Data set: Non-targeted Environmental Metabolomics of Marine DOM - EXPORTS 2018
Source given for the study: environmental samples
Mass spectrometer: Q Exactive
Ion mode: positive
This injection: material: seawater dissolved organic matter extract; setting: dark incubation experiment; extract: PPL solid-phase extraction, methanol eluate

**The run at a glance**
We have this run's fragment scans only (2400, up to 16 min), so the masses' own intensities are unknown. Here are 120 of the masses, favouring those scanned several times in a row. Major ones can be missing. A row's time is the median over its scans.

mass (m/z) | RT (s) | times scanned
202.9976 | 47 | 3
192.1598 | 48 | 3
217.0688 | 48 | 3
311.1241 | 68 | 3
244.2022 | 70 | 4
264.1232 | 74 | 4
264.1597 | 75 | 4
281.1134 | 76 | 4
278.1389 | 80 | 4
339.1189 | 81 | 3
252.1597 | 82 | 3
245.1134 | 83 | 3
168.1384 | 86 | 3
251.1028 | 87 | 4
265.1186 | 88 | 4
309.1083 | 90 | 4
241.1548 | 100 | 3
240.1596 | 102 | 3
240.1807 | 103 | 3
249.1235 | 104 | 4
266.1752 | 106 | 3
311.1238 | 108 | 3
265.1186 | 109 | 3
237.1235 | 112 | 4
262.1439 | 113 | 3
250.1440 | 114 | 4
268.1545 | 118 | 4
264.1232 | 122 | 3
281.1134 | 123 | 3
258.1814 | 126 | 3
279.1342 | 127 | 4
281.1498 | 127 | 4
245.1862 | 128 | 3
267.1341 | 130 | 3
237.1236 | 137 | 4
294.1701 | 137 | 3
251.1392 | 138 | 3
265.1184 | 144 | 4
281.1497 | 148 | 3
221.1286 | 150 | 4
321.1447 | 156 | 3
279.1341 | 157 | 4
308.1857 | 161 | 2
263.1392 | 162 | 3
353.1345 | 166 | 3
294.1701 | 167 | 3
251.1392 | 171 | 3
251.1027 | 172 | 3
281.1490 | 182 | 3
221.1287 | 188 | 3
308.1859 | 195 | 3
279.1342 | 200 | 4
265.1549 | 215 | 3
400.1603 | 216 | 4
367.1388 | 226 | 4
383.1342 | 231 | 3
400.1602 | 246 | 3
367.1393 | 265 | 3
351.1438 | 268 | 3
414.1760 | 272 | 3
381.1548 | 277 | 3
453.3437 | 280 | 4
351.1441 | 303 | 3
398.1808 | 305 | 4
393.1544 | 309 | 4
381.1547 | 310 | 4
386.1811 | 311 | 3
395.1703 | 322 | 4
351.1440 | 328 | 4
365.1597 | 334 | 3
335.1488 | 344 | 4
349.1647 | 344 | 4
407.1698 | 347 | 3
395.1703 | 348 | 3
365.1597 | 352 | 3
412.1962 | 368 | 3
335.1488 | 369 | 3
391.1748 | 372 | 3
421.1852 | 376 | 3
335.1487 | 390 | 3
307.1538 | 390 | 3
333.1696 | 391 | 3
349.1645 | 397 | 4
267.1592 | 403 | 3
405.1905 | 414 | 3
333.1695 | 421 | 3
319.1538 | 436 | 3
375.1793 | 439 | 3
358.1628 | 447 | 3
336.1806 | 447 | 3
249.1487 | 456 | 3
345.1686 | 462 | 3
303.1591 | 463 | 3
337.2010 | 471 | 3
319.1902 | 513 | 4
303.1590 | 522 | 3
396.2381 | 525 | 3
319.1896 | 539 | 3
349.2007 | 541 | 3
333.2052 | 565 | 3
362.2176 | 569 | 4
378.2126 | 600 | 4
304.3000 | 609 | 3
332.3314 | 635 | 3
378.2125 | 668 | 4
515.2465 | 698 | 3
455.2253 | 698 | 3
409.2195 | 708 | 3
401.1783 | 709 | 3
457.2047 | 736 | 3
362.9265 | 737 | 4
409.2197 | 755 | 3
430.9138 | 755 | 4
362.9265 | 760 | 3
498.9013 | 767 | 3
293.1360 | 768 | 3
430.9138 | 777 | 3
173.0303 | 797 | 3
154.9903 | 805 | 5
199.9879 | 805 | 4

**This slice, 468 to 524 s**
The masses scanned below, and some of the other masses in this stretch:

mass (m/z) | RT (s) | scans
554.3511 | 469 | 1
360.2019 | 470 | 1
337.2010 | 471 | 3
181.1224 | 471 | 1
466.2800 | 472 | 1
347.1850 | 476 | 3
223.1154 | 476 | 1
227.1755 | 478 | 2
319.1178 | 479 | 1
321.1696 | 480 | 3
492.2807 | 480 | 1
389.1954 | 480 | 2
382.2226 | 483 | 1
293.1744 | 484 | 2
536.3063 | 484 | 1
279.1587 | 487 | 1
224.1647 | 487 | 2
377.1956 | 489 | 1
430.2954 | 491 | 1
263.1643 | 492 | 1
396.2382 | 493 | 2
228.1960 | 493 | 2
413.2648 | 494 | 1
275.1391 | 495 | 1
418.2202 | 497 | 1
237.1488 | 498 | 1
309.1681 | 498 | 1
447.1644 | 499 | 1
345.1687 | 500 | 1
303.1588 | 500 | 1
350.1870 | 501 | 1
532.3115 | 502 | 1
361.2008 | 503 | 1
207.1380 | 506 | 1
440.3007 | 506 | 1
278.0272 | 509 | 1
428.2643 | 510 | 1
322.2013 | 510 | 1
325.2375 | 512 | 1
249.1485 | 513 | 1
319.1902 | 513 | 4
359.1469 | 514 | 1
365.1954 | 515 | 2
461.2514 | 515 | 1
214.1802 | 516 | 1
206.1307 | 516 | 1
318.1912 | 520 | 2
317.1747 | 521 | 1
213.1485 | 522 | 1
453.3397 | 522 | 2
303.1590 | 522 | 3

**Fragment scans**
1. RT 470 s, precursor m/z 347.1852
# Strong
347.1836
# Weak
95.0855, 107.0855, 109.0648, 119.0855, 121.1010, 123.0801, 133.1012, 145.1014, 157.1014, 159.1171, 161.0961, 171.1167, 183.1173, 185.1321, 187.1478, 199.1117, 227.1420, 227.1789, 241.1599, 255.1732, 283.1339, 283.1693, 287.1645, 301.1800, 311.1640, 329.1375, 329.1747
Ion formula C20H27O5+; adduct and structure open. (p = 1.00).
Peak assignments: 95.0855 C7H11+; 107.0855 C8H11+; 109.0648 C7H9O+; 119.0855 C9H11+; 121.1010 C9H13+; 133.1012 C10H13+; 145.1014 C11H13+; 157.1014 C12H13+; 159.1171 C12H15+; 161.0961 C11H13O+; 171.1167 C13H15+; 183.1173 C14H15+; 185.1321 C14H17+; 187.1478 C14H19+; 199.1117 C14H15O+; 227.1789 C17H23+; 283.1339 C18H19O3+; 283.1693 C19H23O2+ (loss of CH2O2 + H2O); 287.1645 C18H23O3+ (loss of C2H4O2); 301.1800 C19H25O3+ (loss of CH2O2); 311.1640 C20H23O3+ (loss of 2 H2O); 329.1747 C20H25O4+ (loss of H2O); 347.1836 precursor

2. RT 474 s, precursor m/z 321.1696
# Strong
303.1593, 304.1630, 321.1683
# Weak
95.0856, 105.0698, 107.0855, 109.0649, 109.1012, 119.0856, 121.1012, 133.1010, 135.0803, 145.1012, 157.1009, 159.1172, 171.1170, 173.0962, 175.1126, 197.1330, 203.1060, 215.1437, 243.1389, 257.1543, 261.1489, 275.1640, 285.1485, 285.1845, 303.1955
Ion formula C18H25O5+; adduct and structure open. (p = 0.99).
Peak assignments: 95.0856 C7H11+; 105.0698 C8H9+; 107.0855 C8H11+; 109.0649 C7H9O+; 109.1012 C8H13+; 119.0856 C9H11+; 121.1012 C9H13+; 133.1010 C10H13+; 135.0803 C9H11O+; 145.1012 C11H13+; 157.1009 C12H13+; 159.1172 C12H15+; 171.1170 C13H15+; 173.0962 C12H13O+; 175.1126 C12H15O+; 197.1330 C15H17+; 203.1060 C13H15O2+; 215.1437 C15H19O+; 243.1389 C16H19O2+ (loss of C2H6O3); 257.1543 C17H21O2+ (loss of CH2O2 + H2O); 261.1489 C16H21O3+ (loss of C2H4O2); 275.1640 C17H23O3+ (loss of CH2O2); 285.1485 C18H21O3+ (loss of 2 H2O); 303.1593 C18H23O4+ (loss of H2O); 321.1683 precursor

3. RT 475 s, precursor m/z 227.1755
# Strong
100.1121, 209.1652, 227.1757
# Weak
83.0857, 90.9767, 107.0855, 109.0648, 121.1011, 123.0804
Ion formula C12H23N2O2+; adduct and structure open. (p = 1.00).
Peak assignments: 83.0857 C6H11+; 100.1121 C6H14N+; 209.1652 C12H21N2O+ (loss of H2O); 227.1757 precursor

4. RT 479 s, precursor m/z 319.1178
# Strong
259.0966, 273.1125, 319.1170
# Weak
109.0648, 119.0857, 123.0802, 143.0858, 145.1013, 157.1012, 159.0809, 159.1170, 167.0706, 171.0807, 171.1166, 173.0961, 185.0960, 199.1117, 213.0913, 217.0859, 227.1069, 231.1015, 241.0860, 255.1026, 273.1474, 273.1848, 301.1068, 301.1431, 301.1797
Likely formula C17H18O6 ([M+H]+, ion C17H19O6+). (p = 0.84).
Peak assignments: 109.0648 C7H9O+; 119.0857 C9H11+; 143.0858 C11H11+; 145.1013 C11H13+; 157.1012 C12H13+; 159.0809 C11H11O+; 159.1170 C12H15+; 167.0706 C9H11O3+; 171.0807 C12H11O+; 171.1166 C13H15+; 173.0961 C12H13O+; 185.0960 C13H13O+; 199.1117 C14H15O+; 213.0913 C14H13O2+; 217.0859 C13H13O3+; 227.1069 C15H15O2+ (loss of C2H4O4); 231.1015 C14H15O3+ (loss of C3H4O3); 241.0860 C15H13O3+ (loss of C2H6O3); 255.1026 C16H15O3+ (loss of CH2O2 + H2O); 259.0966 C15H15O4+ (loss of C2H4O2); 273.1125 C16H17O4+ (loss of CH2O2); 301.1068 C17H17O5+ (loss of H2O); 319.1170 precursor

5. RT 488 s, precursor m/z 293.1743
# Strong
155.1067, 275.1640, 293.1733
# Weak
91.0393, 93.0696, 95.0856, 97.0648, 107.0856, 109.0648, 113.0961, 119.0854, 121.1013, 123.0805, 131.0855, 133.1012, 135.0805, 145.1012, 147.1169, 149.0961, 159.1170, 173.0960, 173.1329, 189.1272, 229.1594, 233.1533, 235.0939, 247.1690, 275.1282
Ion formula C17H25O4+; adduct and structure open. (p = 0.95).
Peak assignments: 91.0393 C3H7O3+; 93.0696 C7H9+; 95.0856 C7H11+; 97.0648 C6H9O+; 107.0856 C8H11+; 109.0648 C7H9O+; 113.0961 C7H13O+; 119.0854 C9H11+; 121.1013 C9H13+; 131.0855 C10H11+; 133.1012 C10H13+; 135.0805 C9H11O+; 145.1012 C11H13+; 147.1169 C11H15+; 149.0961 C10H13O+; 155.1067 C9H15O2+; 159.1170 C12H15+; 173.0960 C12H13O+; 173.1329 C13H17+; 189.1272 C13H17O+; 229.1594 C16H21O+ (loss of CH2O2 + H2O); 233.1533 C15H21O2+ (loss of C2H4O2); 247.1690 C16H23O2+ (loss of CH2O2); 275.1640 C17H23O3+ (loss of H2O); 293.1733 precursor

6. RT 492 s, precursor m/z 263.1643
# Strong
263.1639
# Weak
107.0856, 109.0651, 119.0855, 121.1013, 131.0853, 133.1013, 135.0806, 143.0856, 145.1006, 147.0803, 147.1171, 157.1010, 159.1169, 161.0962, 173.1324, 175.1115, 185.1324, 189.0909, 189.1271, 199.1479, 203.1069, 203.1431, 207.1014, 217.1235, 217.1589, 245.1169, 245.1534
Ion formula C16H23O3+; adduct and structure open. (p = 1.00).
Peak assignments: 107.0856 C8H11+; 109.0651 C7H9O+; 119.0855 C9H11+; 121.1013 C9H13+; 131.0853 C10H11+; 133.1013 C10H13+; 135.0806 C9H11O+; 143.0856 C11H11+; 145.1006 C11H13+; 147.0803 C10H11O+; 147.1171 C11H15+; 157.1010 C12H13+; 159.1169 C12H15+; 161.0962 C11H13O+; 173.1324 C13H17+ (loss of C3H6O3); 175.1115 C12H15O+ (loss of C4H8O2); 185.1324 C14H17+ (loss of C2H6O3); 189.0909 C12H13O2+ (loss of C4H10O); 189.1271 C13H17O+ (loss of C3H6O2); 199.1479 C15H19+ (loss of CH2O2 + H2O); 203.1069 C13H15O2+ (loss of C3H8O); 203.1431 C14H19O+ (loss of C2H4O2); 207.1014 C12H15O3+ (loss of C4H8); 217.1589 C15H21O+ (loss of CH2O2); 245.1534 C16H21O2+ (loss of H2O); 263.1639 precursor

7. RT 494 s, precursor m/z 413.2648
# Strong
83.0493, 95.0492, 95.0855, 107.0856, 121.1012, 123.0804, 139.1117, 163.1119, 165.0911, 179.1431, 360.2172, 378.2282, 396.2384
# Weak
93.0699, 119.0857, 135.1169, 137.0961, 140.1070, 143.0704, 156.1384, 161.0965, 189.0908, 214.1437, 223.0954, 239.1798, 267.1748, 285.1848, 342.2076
Ion formula C21H37N2O6+; adduct and structure open. (p = 0.97).
Peak assignments: 83.0493 C5H7O+; 93.0699 C7H9+; 95.0492 C6H7O+; 95.0855 C7H11+; 107.0856 C8H11+; 119.0857 C9H11+; 121.1012 C9H13+; 135.1169 C10H15+; 137.0961 C9H13O+; 139.1117 C9H15O+; 140.1070 C8H14NO+; 143.0704 C7H11O3+; 156.1384 C9H18NO+; 161.0965 C11H13O+; 163.1119 C11H15O+; 165.0911 C10H13O2+; 179.1431 C12H19O+; 189.0908 C12H13O2+; 214.1437 C11H20NO3+; 239.1798 C18H23+; 267.1748 C19H23O+; 285.1848 C19H25O2+; 342.2076 C21H28NO3+; 360.2172 C21H30NO4+ (loss of 2 H2O + NH3); 378.2282 C21H32NO5+ (loss of H2O + NH3); 396.2384 C21H34NO6+ (loss of NH3)

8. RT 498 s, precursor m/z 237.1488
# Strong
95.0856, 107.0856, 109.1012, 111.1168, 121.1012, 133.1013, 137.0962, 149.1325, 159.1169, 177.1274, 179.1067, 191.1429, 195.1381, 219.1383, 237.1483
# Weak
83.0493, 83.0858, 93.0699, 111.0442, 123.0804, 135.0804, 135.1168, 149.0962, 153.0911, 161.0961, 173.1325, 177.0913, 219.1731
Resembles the [M+H]+ spectrum of 6-Oxocativic acid (CC1=CC(=O)C2C(C)(C)CCCC2(C)C1CCC(C)CC(=O)O, m/z 321.2424); the precursor differs by -C6H12. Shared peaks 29, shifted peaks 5. Formula C14H20O3, [M+H]+. The scaffold is a hypothesis.
Peak assignments: 83.0858 C6H11+; 93.0699 C7H9+; 95.0856 C7H11+; 107.0856 C8H11+; 109.1012 C8H13+; 111.1168 C8H15+; 121.1012 C9H13+; 133.1013 C10H13+; 135.0804 C9H11O+; 135.1168 C10H15+; 137.0962 C9H13O+; 149.0962 C10H13O+ (loss of C4H8O2); 149.1325 C11H17+ (loss of C3H4O3); 159.1169 C12H15+ (loss of C2H6O3); 173.1325 C13H17+ (loss of CH2O2 + H2O); 177.1274 C12H17O+ (loss of C2H4O2); 179.1067 C11H15O2+ (loss of C3H6O); 191.1429 C13H19O+ (loss of CH2O2); 219.1383 C14H19O2+ (loss of H2O); 237.1483 precursor

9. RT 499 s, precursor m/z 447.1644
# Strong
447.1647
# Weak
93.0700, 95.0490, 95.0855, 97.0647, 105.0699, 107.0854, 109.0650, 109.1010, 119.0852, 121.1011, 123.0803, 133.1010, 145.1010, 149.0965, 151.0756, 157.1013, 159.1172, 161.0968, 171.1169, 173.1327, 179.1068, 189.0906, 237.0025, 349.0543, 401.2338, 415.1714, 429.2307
Ranked ion formulas (unconfirmed): C23H32BrN2O2+ 0.51; C23H27O9+ 0.33. If right, neutral C23H31BrN2O2, [M+H]+. Under C23H32BrN2O2+: fragments: 349.0543 C16H18BrN2O2+, 237.0025 C10H10BrN2+, 189.0906 C12H13O2+, 179.1068 C11H15O2+, 173.1327 C13H17+, 171.1169 C13H15+, 161.0968 C11H13O+, 159.1172 C12H15+, 157.1013 C12H13+, 151.0756 C9H11O2+, 149.0965 C10H13O+, 145.1010 C11H13+, 133.1010 C10H13+, 121.1011 C9H13+, 119.0852 C9H11+, 109.1010 C8H13+, 109.0650 C7H9O+, 107.0854 C8H11+, 105.0699 C8H9+, 97.0647 C6H9O+, 95.0855 C7H11+, 95.0490 C6H7O+, 93.0700 C7H9+.

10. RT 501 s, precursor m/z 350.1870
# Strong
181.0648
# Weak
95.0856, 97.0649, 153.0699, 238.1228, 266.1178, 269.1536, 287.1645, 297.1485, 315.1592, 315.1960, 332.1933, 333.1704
Likely formula C21H23N3O2 ([M+H]+, ion C21H24N3O2+). (p = 0.97).
Peak assignments: 181.0648 C13H9O+; 238.1228 C16H16NO+; 266.1178 C17H16NO2+ (loss of C4H8N2)

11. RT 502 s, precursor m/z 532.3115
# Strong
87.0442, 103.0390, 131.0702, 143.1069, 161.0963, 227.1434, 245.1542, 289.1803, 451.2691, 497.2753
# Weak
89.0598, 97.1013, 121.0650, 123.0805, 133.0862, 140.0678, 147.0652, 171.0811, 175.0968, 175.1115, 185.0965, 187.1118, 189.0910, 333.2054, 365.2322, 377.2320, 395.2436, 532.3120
Likely formula C26H42O10 ([M+NH4]+, ion C26H46NO10+). (p = 0.93).
Peak assignments: 87.0442 C4H7O2+; 89.0598 C4H9O2+; 97.1013 C7H13+; 103.0390 C4H7O3+; 121.0650 C8H9O+; 131.0702 C6H11O3+; 133.0862 C6H13O3+; 143.1069 C8H15O2+; 147.0652 C6H11O4+; 161.0963 C11H13O+; 171.0811 C12H11O+; 175.0968 C8H15O4+; 175.1115 C12H15O+; 185.0965 C13H13O+; 187.1118 C13H15O+; 189.0910 C12H13O2+; 227.1434 C16H19O+; 245.1542 C16H21O2+; 289.1803 C18H25O3+; 365.2322 C21H33O5+; 395.2436 C22H35O6+; 451.2691 C25H39O7+; 497.2753 C26H41O9+ (loss of H2O + NH3); 532.3120 precursor

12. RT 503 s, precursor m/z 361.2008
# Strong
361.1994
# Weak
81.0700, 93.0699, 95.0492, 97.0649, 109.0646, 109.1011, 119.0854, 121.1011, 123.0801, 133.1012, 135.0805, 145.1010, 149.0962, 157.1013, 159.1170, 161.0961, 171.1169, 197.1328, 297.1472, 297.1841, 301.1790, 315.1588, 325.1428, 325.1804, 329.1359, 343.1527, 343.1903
Ion formula C21H29O5+; adduct and structure open. (p = 1.00).
Peak assignments: 81.0700 C6H9+; 93.0699 C7H9+; 95.0492 C6H7O+; 97.0649 C6H9O+; 109.0646 C7H9O+; 109.1011 C8H13+; 119.0854 C9H11+; 121.1011 C9H13+; 133.1012 C10H13+; 135.0805 C9H11O+; 145.1010 C11H13+; 149.0962 C10H13O+; 157.1013 C12H13+; 159.1170 C12H15+; 161.0961 C11H13O+; 171.1169 C13H15+; 197.1328 C15H17+; 297.1841 C20H25O2+ (loss of CH2O2 + H2O); 301.1790 C19H25O3+ (loss of C2H4O2); 315.1588 C19H23O4+ (loss of C2H6O); 325.1804 C21H25O3+ (loss of 2 H2O); 343.1903 C21H27O4+ (loss of H2O); 361.1994 precursor
Structure candidates, most likely first: Cortisone, CC12CCC(=O)C=C1CCC1C2C(=O)CC2(C)C1CCC2(O)C(=O)CO as [M+H]+ 0.16; aldosterone hemiacetal, CC12CCC(=O)C=C1CCC1C2C2CC3(C(O)O2)C(C(=O)CO)CCC13 as [M+H]+ 0.05; Aldosterone, CC12CCC(=O)C=C1CCC1C2C(O)CC2(C=O)C(C(=O)CO)CCC12 as [M+H]+ 0.04; 11-Dihydro-12-norneoquassin, COC1=CC(C)C2CC3OC(O)CC4C(C)C(=O)C(O)C(C2(C)C1=O)C34C as [M+H-H2O]+ 0.04; not listed 0.71

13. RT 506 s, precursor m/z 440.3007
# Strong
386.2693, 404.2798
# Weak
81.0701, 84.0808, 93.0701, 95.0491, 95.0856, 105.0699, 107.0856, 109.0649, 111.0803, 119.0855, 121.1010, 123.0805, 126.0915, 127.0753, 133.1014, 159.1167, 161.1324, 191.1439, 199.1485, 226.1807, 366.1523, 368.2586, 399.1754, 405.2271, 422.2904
Ion formula C24H42NO6+; adduct and structure open. (p = 1.00).
Peak assignments: 81.0701 C6H9+; 95.0856 C7H11+; 109.0649 C7H9O+; 368.2586 C24H34NO2+; 386.2693 C24H36NO3+ (loss of 3 H2O); 404.2798 C24H38NO4+ (loss of 2 H2O); 422.2904 C24H40NO5+ (loss of H2O)

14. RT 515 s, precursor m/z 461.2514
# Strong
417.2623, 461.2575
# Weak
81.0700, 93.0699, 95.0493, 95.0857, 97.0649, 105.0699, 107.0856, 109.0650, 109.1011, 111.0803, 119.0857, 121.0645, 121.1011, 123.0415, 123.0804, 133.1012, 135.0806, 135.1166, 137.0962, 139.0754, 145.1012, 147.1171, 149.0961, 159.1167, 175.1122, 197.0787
Mass differences fit CO2 to 417.2623. By mass alone: 159.1167 C12H15+, 149.0961 C10H13O+, 147.1171 C11H15+, 145.1012 C11H13+, 139.0754 C8H11O2+, 137.0962 C9H13O+, 135.1166 C10H15+, 135.0806 C9H11O+, 133.1012 C10H13+, 121.1011 C9H13+, 121.0645 C8H9O+, 119.0857 C9H11+, 111.0803 C7H11O+, 109.1011 C8H13+, 109.0650 C7H9O+, 107.0856 C8H11+, 105.0699 C8H9+, 97.0649 C6H9O+, 95.0857 C7H11+, 95.0493 C6H7O+, 93.0699 C7H9+, 81.0700 C6H9+. Ranked ion formulas (unconfirmed): C24H38NaO7+ 0.29.

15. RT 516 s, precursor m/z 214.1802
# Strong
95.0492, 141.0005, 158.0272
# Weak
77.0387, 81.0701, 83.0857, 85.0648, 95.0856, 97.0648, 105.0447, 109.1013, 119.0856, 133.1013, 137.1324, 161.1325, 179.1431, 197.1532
Ion formula C12H24NO2+; adduct and structure open. Much of the strong signal is not assigned to this ion.

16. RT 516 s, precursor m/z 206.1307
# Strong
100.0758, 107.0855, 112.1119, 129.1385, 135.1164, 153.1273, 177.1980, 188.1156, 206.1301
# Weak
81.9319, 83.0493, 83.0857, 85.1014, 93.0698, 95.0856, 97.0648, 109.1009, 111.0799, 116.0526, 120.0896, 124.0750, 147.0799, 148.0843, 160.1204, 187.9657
Tentative composition C10H21ClNO+. This scan alone may not settle the call.

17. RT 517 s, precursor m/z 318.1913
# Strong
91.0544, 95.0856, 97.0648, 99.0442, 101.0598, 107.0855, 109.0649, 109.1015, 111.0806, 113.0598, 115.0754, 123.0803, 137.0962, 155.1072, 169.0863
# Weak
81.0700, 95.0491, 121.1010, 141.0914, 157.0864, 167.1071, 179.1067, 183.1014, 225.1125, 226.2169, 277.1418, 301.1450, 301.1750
Likely formula C15H24O6 ([M+NH4]+, ion C15H28NO6+). (p = 0.90).
Peak assignments: 81.0700 C6H9+; 91.0544 C7H7+; 95.0491 C6H7O+; 95.0856 C7H11+; 97.0648 C6H9O+; 99.0442 C5H7O2+; 101.0598 C5H9O2+; 107.0855 C8H11+; 109.0649 C7H9O+; 109.1015 C8H13+; 111.0806 C7H11O+; 113.0598 C6H9O2+; 115.0754 C6H11O2+; 121.1010 C9H13+; 137.0962 C9H13O+; 141.0914 C8H13O2+; 155.1072 C9H15O2+; 157.0864 C8H13O3+; 167.1071 C10H15O2+; 169.0863 C9H13O3+; 183.1014 C10H15O3+; 225.1125 C12H17O4+

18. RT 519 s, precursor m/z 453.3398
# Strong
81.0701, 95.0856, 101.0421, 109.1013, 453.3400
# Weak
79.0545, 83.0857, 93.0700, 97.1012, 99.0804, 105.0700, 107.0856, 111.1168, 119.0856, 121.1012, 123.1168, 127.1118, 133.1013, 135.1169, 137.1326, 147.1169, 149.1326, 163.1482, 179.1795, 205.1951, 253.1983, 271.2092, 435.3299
Mass differences fit H2O to 435.3299. Ranked ion formulas (unconfirmed): C27H49O3S+ 0.75. Under C27H49O3S+: fragment formulas: 435.3299 C27H47O2S+, 271.2092 C16H31OS+, 253.1983 C16H29S+, 205.1951 C15H25+, 179.1795 C13H23+, 163.1482 C12H19+, 149.1326 C11H17+, 147.1169 C11H15+, 137.1326 C10H17+, 135.1169 C10H15+, 133.1013 C10H13+, 127.1118 C8H15O+, 123.1168 C9H15+, 121.1012 C9H13+, 119.0856 C9H11+, 111.1168 C8H15+, 109.1013 C8H13+, 107.0856 C8H11+, 105.0700 C8H9+, 101.0421 C5H9S+, 99.0804 C6H11O+, 97.1012 C7H13+, 95.0856 C7H11+, 93.0700 C7H9+, 83.0857 C6H11+, 81.0701 C6H9+, 79.0545 C6H7+.

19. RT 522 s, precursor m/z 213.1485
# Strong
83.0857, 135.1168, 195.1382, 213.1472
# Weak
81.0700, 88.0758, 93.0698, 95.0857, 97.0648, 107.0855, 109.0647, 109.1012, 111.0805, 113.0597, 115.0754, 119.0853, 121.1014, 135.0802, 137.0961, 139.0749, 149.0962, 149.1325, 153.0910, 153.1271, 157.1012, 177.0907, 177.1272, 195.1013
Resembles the [M+H-H2O]+ spectrum of 10-Hydroxydecanoic acid (O=C(O)CCCCCCCCCO, m/z 171.1380); the precursor differs by +C2H2O. 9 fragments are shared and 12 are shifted. That gives C12H21O3+. Treat the relationship as a lead only.
Peak assignments: 81.0700 C6H9+; 83.0857 C6H11+; 93.0698 C7H9+; 95.0857 C7H11+; 97.0648 C6H9O+; 107.0855 C8H11+; 109.0647 C7H9O+; 109.1012 C8H13+; 111.0805 C7H11O+; 113.0597 C6H9O2+; 115.0754 C6H11O2+ (loss of C6H10O); 135.0802 C9H11O+; 135.1168 C10H15+ (loss of C2H6O3); 137.0961 C9H13O+ (loss of C3H8O2); 139.0749 C8H11O2+ (loss of C4H10O); 149.0962 C10H13O+; 153.0910 C9H13O2+ (loss of C3H8O); 153.1271 C10H17O+ (loss of C2H4O2); 177.1272 C12H17O+ (loss of 2 H2O); 195.1382 C12H19O2+ (loss of H2O); 213.1472 precursor

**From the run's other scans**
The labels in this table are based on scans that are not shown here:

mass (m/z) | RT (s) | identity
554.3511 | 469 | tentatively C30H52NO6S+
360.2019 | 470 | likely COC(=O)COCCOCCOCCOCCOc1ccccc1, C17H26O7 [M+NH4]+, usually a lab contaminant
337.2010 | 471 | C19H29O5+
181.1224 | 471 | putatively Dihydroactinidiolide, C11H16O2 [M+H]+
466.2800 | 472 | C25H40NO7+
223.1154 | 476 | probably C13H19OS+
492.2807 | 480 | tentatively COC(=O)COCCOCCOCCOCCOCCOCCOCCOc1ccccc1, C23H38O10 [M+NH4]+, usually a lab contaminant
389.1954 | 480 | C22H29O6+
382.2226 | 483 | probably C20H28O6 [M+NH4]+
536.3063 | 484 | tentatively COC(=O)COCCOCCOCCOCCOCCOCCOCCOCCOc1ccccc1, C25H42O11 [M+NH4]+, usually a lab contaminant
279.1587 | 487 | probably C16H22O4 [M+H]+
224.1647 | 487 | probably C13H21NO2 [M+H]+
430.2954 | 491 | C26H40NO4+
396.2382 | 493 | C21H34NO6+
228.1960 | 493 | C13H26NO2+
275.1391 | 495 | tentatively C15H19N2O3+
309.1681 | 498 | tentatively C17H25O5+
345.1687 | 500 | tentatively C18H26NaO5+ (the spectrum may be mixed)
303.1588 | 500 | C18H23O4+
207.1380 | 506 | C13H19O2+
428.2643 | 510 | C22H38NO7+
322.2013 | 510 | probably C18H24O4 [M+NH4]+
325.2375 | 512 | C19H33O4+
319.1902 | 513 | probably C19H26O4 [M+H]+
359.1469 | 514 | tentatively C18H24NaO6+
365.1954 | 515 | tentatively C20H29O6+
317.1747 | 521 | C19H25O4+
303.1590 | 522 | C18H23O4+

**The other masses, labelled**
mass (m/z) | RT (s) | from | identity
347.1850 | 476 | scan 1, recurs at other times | C20H27O5+ (perhaps background, or a peak's tail)
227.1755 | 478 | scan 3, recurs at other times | C12H23N2O2+ (perhaps background, or a peak's tail)
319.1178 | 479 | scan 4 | probably C17H18O6 [M+H]+
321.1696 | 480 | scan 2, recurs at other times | C18H25O5+ (perhaps background, or a peak's tail)
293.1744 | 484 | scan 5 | C17H25O4+
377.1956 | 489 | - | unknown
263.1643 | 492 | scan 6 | C16H23O3+
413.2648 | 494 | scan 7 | C21H37N2O6+
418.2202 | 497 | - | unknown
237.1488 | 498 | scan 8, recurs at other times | probably C14H20O3 [M+H]+ (perhaps background, or a peak's tail)
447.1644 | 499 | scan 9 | unknown
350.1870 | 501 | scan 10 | probably C21H23N3O2 [M+H]+
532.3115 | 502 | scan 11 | probably C26H42O10 [M+NH4]+
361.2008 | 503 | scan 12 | C21H29O5+
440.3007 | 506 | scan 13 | C24H42NO6+
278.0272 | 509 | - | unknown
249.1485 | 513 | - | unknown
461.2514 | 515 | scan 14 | unknown
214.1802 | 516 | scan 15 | probably C12H24NO2+ (the spectrum may be mixed)
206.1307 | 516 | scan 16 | tentatively C10H21ClNO+
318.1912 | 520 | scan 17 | probably C15H24O6 [M+NH4]+
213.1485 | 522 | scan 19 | C12H21O3+
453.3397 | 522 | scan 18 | unknown